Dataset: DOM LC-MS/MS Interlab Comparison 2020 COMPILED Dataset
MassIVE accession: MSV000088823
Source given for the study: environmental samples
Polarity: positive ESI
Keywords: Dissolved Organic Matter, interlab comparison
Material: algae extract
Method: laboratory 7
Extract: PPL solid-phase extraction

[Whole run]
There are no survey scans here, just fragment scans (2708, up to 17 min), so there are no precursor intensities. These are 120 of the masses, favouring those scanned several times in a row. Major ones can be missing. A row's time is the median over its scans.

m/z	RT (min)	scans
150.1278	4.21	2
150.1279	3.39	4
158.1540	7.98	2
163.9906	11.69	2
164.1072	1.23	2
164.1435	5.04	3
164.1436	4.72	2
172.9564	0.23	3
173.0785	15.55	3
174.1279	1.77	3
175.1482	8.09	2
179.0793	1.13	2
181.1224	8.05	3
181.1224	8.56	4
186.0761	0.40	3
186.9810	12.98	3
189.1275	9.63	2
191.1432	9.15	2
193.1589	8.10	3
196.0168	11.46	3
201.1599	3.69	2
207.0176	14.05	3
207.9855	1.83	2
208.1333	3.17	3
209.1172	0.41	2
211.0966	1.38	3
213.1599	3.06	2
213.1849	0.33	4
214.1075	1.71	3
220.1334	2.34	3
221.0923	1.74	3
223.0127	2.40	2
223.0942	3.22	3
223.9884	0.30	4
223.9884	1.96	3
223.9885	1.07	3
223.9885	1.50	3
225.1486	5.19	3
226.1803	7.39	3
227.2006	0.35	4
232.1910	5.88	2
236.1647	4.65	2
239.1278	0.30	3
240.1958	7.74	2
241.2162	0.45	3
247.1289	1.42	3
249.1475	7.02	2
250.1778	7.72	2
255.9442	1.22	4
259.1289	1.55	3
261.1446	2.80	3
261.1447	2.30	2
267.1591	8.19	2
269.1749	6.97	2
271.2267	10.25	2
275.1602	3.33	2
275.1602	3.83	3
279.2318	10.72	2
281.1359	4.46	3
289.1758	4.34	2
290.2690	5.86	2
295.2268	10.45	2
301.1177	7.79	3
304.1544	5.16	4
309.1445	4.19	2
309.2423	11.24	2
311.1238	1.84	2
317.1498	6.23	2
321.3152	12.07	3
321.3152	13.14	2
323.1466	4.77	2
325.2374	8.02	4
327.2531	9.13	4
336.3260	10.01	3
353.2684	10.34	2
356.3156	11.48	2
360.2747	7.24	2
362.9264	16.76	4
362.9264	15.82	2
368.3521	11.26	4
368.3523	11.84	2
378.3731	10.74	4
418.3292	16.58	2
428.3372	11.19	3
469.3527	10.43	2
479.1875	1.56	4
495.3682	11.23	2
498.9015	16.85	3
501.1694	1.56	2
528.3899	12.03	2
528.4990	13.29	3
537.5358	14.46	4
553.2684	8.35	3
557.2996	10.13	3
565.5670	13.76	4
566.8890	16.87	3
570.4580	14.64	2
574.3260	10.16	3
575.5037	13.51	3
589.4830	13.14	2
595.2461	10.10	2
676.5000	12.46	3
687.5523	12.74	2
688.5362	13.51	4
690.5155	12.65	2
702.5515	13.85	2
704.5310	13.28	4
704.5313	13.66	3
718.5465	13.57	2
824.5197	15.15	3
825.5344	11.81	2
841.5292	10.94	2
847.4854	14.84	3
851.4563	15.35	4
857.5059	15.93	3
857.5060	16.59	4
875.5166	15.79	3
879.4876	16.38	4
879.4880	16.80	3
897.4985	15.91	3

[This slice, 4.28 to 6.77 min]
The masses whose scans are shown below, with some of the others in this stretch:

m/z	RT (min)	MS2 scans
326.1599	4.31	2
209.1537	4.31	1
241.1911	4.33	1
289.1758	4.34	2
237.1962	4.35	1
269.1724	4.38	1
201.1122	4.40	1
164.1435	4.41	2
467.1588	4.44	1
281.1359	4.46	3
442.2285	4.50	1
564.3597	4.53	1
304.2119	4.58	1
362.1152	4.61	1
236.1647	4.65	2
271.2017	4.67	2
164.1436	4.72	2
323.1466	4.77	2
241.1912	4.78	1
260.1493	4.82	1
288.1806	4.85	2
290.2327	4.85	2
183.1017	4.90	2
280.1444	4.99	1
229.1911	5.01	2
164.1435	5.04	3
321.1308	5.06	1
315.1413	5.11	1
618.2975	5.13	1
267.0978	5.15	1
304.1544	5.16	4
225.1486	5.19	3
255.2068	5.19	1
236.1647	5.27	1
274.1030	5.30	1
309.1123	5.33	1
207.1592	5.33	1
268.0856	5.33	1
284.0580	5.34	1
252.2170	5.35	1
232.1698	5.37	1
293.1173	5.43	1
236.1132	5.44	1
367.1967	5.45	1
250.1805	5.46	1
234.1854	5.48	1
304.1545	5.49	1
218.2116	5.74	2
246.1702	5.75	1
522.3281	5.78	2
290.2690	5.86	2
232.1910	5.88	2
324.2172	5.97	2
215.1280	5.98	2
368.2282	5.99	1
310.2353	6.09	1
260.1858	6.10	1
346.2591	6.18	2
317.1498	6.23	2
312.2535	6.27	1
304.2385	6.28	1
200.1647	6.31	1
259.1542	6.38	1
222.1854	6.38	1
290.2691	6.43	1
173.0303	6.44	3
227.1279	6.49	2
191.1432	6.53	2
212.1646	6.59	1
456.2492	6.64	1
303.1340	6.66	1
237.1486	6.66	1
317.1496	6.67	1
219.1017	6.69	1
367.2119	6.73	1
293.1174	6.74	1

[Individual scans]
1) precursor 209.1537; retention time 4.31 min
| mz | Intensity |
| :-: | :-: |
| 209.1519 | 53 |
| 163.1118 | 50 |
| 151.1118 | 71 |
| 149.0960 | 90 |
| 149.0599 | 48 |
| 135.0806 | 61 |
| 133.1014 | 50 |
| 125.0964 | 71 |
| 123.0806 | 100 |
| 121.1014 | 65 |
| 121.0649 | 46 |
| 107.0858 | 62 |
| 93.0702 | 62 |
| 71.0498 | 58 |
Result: C13H21O2+; most likely C13H20O2 as [M+H]+. No structure assigned.
Peak assignments:
  m/z 209.1519 C13H21O2+ (precursor)
  m/z 163.1118 C11H15O+ loss of C2H6O
  m/z 151.1118 C10H15O+ loss of C3H6O
  m/z 149.0960 C10H13O+ loss of C3H8O
  m/z 135.0806 C9H11O+ loss of C4H10O
  m/z 133.1014 C10H13+ loss of C3H8O2
  m/z 125.0964 C8H13O+ loss of C5H8O
  m/z 123.0806 C8H11O+ loss of C5H10O
  m/z 121.1014 C9H13+ loss of C4H8O2
  m/z 121.0649 C8H9O+ loss of C5H12O
  m/z 107.0858 C8H11+ loss of C5H10O2
  m/z 93.0702 C7H9+ loss of C6H12O2
  m/z 71.0498 C4H7O+ loss of C9H14O
Structure candidates for C13H20O2 [M+H]+, most likely first:
  0.16 CC(=O)C=CC12OC1(C)CCCC2(C)C
  0.09 3,5,5-trimethyl-4-(3-oxobutyl)cyclohex-2-en-1-one, CC(=O)CCC1C(C)=CC(=O)CC1(C)C
  0.75 not listed

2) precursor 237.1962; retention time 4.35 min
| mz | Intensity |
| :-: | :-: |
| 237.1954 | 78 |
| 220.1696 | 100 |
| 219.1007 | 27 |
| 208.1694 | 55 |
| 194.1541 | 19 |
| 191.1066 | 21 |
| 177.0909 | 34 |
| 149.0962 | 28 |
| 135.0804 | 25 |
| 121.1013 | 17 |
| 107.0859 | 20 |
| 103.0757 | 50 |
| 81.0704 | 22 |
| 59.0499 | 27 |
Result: Mass differences fit NH3 to 220.1696. Low-mass fragments fit 149.0962 C10H13O+, 135.0804 C9H11O+, 121.1013 C9H13+, 107.0859 C8H11+, 81.0704 C6H9+.

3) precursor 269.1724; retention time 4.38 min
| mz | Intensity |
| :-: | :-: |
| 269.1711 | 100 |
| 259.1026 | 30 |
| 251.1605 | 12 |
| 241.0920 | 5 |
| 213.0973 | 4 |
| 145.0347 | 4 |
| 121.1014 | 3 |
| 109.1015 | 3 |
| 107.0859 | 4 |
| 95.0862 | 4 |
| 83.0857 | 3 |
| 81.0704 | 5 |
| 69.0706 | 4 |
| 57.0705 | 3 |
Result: Low-mass fragments fit 83.0857 C6H11+, 57.0705 C4H9+.

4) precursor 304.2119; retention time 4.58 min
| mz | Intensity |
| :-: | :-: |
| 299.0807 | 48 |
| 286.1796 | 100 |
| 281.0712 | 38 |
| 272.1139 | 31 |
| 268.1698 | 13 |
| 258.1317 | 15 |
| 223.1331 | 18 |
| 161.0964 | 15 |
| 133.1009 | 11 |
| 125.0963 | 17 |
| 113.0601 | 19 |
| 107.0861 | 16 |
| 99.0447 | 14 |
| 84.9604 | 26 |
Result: Low-mass fragments fit 125.0963 C8H13O+, 113.0601 C6H9O2+, 99.0447 C5H7O2+.

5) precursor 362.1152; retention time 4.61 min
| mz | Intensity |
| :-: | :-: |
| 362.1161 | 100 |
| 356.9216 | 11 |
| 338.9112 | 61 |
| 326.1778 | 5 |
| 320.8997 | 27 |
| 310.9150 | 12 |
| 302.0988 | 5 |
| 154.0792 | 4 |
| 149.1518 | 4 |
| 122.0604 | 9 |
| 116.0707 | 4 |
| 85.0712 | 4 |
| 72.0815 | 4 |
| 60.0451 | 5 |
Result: Low-mass fragments fit 122.0604 C7H8NO+, 116.0707 C5H10NO2+.

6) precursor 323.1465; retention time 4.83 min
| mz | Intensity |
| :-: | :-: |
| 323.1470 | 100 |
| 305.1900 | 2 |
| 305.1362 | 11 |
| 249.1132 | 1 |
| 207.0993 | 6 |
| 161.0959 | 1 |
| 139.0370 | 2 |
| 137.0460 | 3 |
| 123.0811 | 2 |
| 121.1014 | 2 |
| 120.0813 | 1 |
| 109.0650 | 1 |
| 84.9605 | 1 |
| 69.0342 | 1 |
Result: Candidate ion formulas, none certain: C13H19N6O4+ 0.72; C15H24NaO6+ 0.27. If right, neutral C13H18N6O4, [M+H]+. Assuming C13H19N6O4+: assigned product ions: 305.1362 C13H17N6O3+, 207.0993 C8H11N6O+, 137.0460 C5H5N4O+, 123.0811 C8H11O+, 121.1014 C9H13+, 120.0813 C8H10N+, 109.0650 C7H9O+, 69.0342 C4H5O+. Mass differences fit H2O to 305.1362.

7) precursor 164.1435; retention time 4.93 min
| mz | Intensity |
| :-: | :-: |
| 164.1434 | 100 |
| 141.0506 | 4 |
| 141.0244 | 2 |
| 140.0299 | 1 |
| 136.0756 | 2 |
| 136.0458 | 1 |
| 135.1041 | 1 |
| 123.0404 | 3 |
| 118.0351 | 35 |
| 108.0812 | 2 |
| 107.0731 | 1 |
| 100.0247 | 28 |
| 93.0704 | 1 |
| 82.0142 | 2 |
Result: Best ion formula, uncertain: C11H18N+. This spectrum alone may not be enough to confirm it.

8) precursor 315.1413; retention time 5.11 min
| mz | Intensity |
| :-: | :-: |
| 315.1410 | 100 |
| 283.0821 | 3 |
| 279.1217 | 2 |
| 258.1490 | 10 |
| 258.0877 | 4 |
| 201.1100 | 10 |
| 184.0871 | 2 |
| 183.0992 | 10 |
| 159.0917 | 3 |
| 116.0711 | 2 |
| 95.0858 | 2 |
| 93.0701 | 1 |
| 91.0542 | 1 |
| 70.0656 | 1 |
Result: Mass differences fit 2 H2O to 279.1217, C5H8O4 to 183.0992. Low-mass fragments fit 159.0917 C10H11N2+, 116.0711 C5H10NO2+, 95.0858 C7H11+, 93.0701 C7H9+, 91.0542 C7H7+, 70.0656 C4H8N+.

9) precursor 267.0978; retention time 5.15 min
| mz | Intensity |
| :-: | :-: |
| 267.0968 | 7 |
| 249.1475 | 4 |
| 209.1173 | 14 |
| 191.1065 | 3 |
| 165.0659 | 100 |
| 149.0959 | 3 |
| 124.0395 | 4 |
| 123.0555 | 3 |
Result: Best ion formula, uncertain: C12H15N2O5+.
Peak assignments:
  m/z 267.0968 C12H15N2O5+ (precursor)
  m/z 165.0659 C8H9N2O2+ loss of C4H6O3

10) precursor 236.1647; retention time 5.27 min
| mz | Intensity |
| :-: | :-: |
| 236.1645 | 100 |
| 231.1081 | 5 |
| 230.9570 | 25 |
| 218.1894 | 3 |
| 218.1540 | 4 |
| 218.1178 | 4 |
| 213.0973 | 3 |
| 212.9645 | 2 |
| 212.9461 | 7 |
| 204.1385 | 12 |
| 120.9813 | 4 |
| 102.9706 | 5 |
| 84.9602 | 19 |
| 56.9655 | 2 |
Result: The ion is C14H22NO2+. A better scan would help confirm this.

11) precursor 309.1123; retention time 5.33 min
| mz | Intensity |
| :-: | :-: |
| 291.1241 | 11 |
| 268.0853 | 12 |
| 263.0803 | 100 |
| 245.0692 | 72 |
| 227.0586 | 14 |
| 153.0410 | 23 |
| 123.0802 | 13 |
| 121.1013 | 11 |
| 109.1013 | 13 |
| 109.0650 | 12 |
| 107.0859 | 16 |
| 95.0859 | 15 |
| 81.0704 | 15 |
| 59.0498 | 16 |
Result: Best ion formula, uncertain: C19H17O4+. This spectrum alone may not be enough to confirm it.

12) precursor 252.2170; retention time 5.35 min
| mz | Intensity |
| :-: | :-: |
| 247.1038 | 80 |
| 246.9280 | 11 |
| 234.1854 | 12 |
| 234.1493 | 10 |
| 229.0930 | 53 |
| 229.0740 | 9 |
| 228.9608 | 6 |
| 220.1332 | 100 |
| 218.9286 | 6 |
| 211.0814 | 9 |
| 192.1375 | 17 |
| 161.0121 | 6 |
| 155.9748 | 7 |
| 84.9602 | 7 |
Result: Best ion formula, uncertain: C12H30NO4+. Another ion of the same compound would help confirm this. Some main peaks are unassigned, so the spectrum may be mixed.

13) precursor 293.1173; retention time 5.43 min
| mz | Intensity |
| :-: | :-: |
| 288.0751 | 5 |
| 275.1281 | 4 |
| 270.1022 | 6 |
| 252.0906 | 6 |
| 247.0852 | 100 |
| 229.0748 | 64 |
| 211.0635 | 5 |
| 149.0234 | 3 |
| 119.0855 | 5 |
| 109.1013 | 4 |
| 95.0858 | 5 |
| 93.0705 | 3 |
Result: Best ion formula, uncertain: C19H17O3+. This spectrum alone may not be enough to confirm it. Some main peaks are unassigned, so the spectrum may be mixed.

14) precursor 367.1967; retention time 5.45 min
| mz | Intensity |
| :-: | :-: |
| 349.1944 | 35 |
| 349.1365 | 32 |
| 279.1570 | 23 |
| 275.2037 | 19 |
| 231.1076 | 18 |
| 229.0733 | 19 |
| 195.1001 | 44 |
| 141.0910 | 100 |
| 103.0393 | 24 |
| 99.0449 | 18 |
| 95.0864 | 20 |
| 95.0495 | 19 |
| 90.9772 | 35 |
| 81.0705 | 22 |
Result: Low-mass fragments fit 141.0910 C8H13O2+, 103.0393 C4H7O3+, 95.0495 C6H7O+, 81.0705 C6H9+.

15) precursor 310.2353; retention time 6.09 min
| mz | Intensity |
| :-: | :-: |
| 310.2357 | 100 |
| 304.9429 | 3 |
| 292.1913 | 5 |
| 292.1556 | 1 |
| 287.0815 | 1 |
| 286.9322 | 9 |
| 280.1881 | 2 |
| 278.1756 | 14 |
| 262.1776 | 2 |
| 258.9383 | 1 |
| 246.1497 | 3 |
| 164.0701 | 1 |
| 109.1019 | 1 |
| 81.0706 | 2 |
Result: The ion is C16H33NNaO3+. Another ion of the same compound would help confirm this.

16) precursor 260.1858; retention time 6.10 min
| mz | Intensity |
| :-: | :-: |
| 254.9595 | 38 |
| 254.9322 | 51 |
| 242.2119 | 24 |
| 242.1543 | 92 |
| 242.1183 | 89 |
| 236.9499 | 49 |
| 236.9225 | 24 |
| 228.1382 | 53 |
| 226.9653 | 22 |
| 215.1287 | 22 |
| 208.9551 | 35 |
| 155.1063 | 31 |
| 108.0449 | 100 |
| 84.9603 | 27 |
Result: Best ion formula, uncertain: C13H26NO4+.

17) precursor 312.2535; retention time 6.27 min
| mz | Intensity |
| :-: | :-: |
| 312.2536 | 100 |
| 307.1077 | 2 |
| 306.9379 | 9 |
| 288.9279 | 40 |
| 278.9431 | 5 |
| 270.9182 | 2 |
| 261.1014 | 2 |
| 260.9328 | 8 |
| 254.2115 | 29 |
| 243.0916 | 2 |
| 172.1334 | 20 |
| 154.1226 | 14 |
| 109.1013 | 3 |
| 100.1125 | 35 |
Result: Best ion formula, uncertain: C18H34NO3+. This spectrum alone may not be enough to confirm it.
Peak assignments:
  m/z 312.2536 C18H34NO3+ (precursor)
  m/z 254.2115 C15H28NO2+ loss of C3H6O
  m/z 172.1334 C9H18NO2+ loss of C9H16O
  m/z 154.1226 C9H16NO+ loss of C9H18O2
  m/z 109.1013 C8H13+
  m/z 100.1125 C6H14N+

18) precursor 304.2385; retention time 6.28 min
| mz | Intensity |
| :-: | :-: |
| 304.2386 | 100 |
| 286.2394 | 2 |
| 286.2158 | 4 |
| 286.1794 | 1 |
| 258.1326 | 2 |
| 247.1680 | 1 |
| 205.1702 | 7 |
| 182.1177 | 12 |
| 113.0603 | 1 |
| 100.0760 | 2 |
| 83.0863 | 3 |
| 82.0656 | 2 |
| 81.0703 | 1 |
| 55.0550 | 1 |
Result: Low-mass fragments fit 100.0760 C5H10NO+, 82.0656 C5H8N+, 81.0703 C6H9+.

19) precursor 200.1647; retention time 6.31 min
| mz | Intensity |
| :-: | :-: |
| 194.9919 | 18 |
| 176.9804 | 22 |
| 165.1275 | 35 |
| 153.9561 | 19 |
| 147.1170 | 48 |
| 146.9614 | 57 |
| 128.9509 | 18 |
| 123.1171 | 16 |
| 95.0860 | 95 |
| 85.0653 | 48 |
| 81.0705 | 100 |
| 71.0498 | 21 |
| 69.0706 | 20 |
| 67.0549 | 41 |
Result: The ion is C11H22NO2+.
Peak assignments:
  m/z 165.1275 C11H17O+ loss of H2O + NH3
  m/z 147.1170 C11H15+ loss of 2 H2O + NH3
  m/z 123.1171 C9H15+ loss of C2H7NO2
  m/z 95.0860 C7H11+ loss of C4H11NO2
  m/z 85.0653 C5H9O+ loss of C6H13NO
  m/z 81.0705 C6H9+ loss of C5H13NO2
  m/z 71.0498 C4H7O+ loss of C7H15NO
  m/z 69.0706 C5H9+ loss of C6H13NO2
  m/z 67.0549 C5H7+ loss of C6H15NO2

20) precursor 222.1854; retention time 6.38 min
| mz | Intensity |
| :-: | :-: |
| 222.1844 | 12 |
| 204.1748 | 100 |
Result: C14H24NO+; most likely C14H23NO as [M+H]+. No structure assigned. Likely class: Pyridines and derivatives.
Peak assignments:
  m/z 222.1844 C14H24NO+ (precursor)
  m/z 204.1748 C14H22N+ loss of H2O

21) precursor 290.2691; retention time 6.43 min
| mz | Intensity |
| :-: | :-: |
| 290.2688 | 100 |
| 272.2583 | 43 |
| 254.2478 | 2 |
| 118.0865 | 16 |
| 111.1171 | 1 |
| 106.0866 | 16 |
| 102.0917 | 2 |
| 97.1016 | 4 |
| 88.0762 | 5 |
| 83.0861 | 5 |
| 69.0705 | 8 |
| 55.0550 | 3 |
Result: C16H36NO3+; most likely C16H35NO3 as [M+H]+. No structure assigned. Likely class: Organonitrogen compounds.
Peak assignments:
  m/z 290.2688 C16H36NO3+ (precursor)
  m/z 272.2583 C16H34NO2+ loss of H2O
  m/z 118.0865 C5H12NO2+ loss of C11H24O
  m/z 106.0866 C4H12NO2+ loss of C12H24O
  m/z 97.1016 C7H13+
  m/z 88.0762 C4H10NO+
  m/z 83.0861 C6H11+
  m/z 69.0705 C5H9+
  m/z 55.0550 C4H7+
Structure candidates for C16H35NO3 [M+H]+, most likely first:
  0.14 1-[bis(2-hydroxyethyl)amino]dodecan-2-ol, CCCCCCCCCCC(O)CN(CCO)CCO
  0.86 not listed

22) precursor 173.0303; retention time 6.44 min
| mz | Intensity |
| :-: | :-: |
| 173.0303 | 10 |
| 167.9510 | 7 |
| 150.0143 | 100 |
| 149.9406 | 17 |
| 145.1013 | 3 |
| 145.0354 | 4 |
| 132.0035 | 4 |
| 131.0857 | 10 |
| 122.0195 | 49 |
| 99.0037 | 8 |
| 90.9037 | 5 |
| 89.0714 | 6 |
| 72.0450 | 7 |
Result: Unassigned.

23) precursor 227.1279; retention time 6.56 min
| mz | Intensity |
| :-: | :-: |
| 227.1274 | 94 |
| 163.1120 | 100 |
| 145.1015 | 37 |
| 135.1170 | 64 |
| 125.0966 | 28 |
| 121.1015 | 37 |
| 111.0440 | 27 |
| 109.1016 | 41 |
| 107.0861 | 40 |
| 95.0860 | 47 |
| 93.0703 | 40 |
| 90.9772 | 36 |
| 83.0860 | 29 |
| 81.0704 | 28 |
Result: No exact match. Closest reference: Dodecanedioic acid, O=C(O)CCCCCCCCCCC(=O)O ([M+H]+ 231.1591), shifted by -4.0313 (-H4). Likely C12H18O4, observed as [M+H]+. The scaffold is a hypothesis.
Peak assignments:
  m/z 227.1274 C12H19O4+ (precursor)
  m/z 163.1120 C11H15O+ loss of CH2O2 + H2O
  m/z 145.1015 C11H13+
  m/z 135.1170 C10H15+ loss of C2H4O4
  m/z 125.0966 C8H13O+ loss of C4H6O3
  m/z 121.1015 C9H13+ loss of C3H6O4
  m/z 111.0440 C6H7O2+ loss of C6H12O2
  m/z 109.1016 C8H13+ loss of C4H6O4
  m/z 107.0861 C8H11+ loss of C4H8O4
  m/z 95.0860 C7H11+ loss of C5H8O4
  m/z 93.0703 C7H9+ loss of C5H10O4
  m/z 83.0860 C6H11+ loss of C6H8O4
  m/z 81.0704 C6H9+ loss of C6H10O4

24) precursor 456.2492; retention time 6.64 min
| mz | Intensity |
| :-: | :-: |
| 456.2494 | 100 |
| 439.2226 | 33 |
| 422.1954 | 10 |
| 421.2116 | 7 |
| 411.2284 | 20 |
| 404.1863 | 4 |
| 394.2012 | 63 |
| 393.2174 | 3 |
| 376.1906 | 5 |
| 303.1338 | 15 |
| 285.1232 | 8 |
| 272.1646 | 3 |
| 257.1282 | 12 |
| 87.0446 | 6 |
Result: The ion is C25H34N3O5+.

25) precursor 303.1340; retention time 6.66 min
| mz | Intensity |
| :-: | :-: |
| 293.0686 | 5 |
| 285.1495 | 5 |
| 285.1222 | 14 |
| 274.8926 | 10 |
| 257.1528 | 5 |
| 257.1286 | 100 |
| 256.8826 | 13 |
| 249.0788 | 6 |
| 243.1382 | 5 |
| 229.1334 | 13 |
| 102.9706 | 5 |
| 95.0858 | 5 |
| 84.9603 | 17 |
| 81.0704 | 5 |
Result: C16H19N2O4+; most likely C16H18N2O4 as [M+H]+. No structure assigned.
Peak assignments:
  m/z 257.1286 C15H17N2O2+ loss of CH2O2
  m/z 229.1334 C14H17N2O+ loss of C2H2O3
  m/z 95.0858 C7H11+
  m/z 81.0704 C6H9+

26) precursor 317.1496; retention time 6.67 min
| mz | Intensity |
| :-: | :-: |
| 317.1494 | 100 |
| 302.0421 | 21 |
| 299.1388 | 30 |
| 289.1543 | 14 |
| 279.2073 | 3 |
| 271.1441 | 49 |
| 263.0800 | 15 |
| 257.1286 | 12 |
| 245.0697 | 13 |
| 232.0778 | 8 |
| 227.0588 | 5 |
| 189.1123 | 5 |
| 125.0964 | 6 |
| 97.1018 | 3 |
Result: The ion is C17H21N2O4+. A better scan would help confirm this.

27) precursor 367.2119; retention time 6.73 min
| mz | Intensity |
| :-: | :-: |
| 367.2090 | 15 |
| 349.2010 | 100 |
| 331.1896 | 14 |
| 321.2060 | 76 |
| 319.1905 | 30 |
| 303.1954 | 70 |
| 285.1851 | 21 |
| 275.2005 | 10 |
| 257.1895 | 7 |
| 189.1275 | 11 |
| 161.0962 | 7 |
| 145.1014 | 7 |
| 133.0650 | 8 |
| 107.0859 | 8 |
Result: C20H31O6+; most likely C20H30O6 as [M+H]+. No structure assigned.
Peak assignments:
  m/z 367.2090 C20H31O6+ (precursor)
  m/z 349.2010 C20H29O5+ loss of H2O
  m/z 321.2060 C19H29O4+ loss of CH2O2
  m/z 319.1905 C19H27O4+ loss of CH4O2
  m/z 303.1954 C19H27O3+ loss of CH2O2 + H2O
  m/z 285.1851 C19H25O2+
  m/z 275.2005 C18H27O2+ loss of C2H4O4
  m/z 189.1275 C13H17O+ loss of C7H14O5
  m/z 161.0962 C11H13O+
  m/z 145.1014 C11H13+
  m/z 133.0650 C9H9O+
  m/z 107.0859 C8H11+

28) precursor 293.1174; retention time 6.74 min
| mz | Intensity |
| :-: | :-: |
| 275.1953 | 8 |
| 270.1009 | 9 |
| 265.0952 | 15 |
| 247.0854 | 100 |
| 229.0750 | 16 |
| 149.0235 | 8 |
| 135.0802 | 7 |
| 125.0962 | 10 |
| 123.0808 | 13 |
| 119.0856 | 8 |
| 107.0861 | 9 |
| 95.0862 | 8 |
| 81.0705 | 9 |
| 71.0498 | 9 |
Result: Best ion formula, uncertain: C19H17O3+. This spectrum alone may not be enough to confirm it. Some main peaks are unassigned, so the spectrum may be mixed.

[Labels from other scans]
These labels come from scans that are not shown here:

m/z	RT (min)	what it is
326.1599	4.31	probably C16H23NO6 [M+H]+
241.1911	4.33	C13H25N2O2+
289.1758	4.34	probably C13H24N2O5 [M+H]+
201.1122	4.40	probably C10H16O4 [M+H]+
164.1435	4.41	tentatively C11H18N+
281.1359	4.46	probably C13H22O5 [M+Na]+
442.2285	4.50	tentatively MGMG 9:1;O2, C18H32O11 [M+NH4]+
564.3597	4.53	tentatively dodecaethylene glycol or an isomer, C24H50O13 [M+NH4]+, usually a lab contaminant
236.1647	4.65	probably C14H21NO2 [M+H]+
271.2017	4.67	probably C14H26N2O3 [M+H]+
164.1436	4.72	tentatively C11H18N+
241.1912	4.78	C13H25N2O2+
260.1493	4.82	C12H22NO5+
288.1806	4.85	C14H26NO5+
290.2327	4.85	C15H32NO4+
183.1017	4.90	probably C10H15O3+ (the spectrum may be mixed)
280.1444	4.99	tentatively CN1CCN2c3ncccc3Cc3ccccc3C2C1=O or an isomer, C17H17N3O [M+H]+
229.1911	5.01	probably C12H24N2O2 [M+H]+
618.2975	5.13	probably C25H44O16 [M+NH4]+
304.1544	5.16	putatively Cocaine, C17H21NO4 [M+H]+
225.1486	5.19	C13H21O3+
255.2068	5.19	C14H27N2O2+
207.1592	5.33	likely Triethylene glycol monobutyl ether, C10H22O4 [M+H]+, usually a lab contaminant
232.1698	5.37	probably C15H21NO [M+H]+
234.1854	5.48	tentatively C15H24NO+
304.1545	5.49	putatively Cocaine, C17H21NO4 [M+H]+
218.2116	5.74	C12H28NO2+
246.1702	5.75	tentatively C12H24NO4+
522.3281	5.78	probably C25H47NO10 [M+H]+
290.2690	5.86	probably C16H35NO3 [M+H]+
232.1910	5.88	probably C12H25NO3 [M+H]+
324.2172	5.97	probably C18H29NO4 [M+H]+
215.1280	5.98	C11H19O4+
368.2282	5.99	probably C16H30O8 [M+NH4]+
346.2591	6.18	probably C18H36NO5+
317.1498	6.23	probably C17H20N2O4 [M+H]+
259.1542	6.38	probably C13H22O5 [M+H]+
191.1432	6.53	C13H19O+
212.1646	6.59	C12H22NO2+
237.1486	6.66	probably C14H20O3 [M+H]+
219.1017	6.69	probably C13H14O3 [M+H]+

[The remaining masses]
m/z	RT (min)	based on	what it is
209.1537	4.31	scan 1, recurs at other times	probably C13H20O2 [M+H]+ (perhaps background, or a peak's tail)
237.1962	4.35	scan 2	unlabelled
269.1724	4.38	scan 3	unlabelled
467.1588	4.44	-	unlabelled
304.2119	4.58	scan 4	unlabelled
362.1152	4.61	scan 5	unlabelled
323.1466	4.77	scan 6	unlabelled
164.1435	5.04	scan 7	tentatively C11H18N+
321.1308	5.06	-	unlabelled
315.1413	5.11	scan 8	unlabelled
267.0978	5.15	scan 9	tentatively C12H15N2O5+
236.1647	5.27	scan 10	probably C14H22NO2+
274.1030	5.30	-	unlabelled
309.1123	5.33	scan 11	tentatively C19H17O4+
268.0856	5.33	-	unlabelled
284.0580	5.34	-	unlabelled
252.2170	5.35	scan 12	tentatively C12H30NO4+ (the spectrum may be mixed)
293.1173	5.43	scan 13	tentatively C19H17O3+ (the spectrum may be mixed)
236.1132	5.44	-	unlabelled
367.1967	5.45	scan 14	unlabelled
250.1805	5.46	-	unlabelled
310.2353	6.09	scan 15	probably C16H33NNaO3+
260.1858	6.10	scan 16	tentatively C13H26NO4+
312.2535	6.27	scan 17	tentatively C18H34NO3+
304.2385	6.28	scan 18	unlabelled
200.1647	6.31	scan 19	C11H22NO2+
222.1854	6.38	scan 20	probably C14H23NO [M+H]+
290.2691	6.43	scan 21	probably C16H35NO3 [M+H]+
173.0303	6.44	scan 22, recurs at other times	unlabelled (perhaps background, or a peak's tail)
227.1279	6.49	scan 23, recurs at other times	probably C12H18O4 [M+H]+ (perhaps background, or a peak's tail)
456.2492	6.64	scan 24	probably C25H34N3O5+
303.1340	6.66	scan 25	probably C16H18N2O4 [M+H]+
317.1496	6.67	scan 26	probably C17H21N2O4+
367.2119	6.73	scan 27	probably C20H30O6 [M+H]+
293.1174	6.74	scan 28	tentatively C19H17O3+ (the spectrum may be mixed)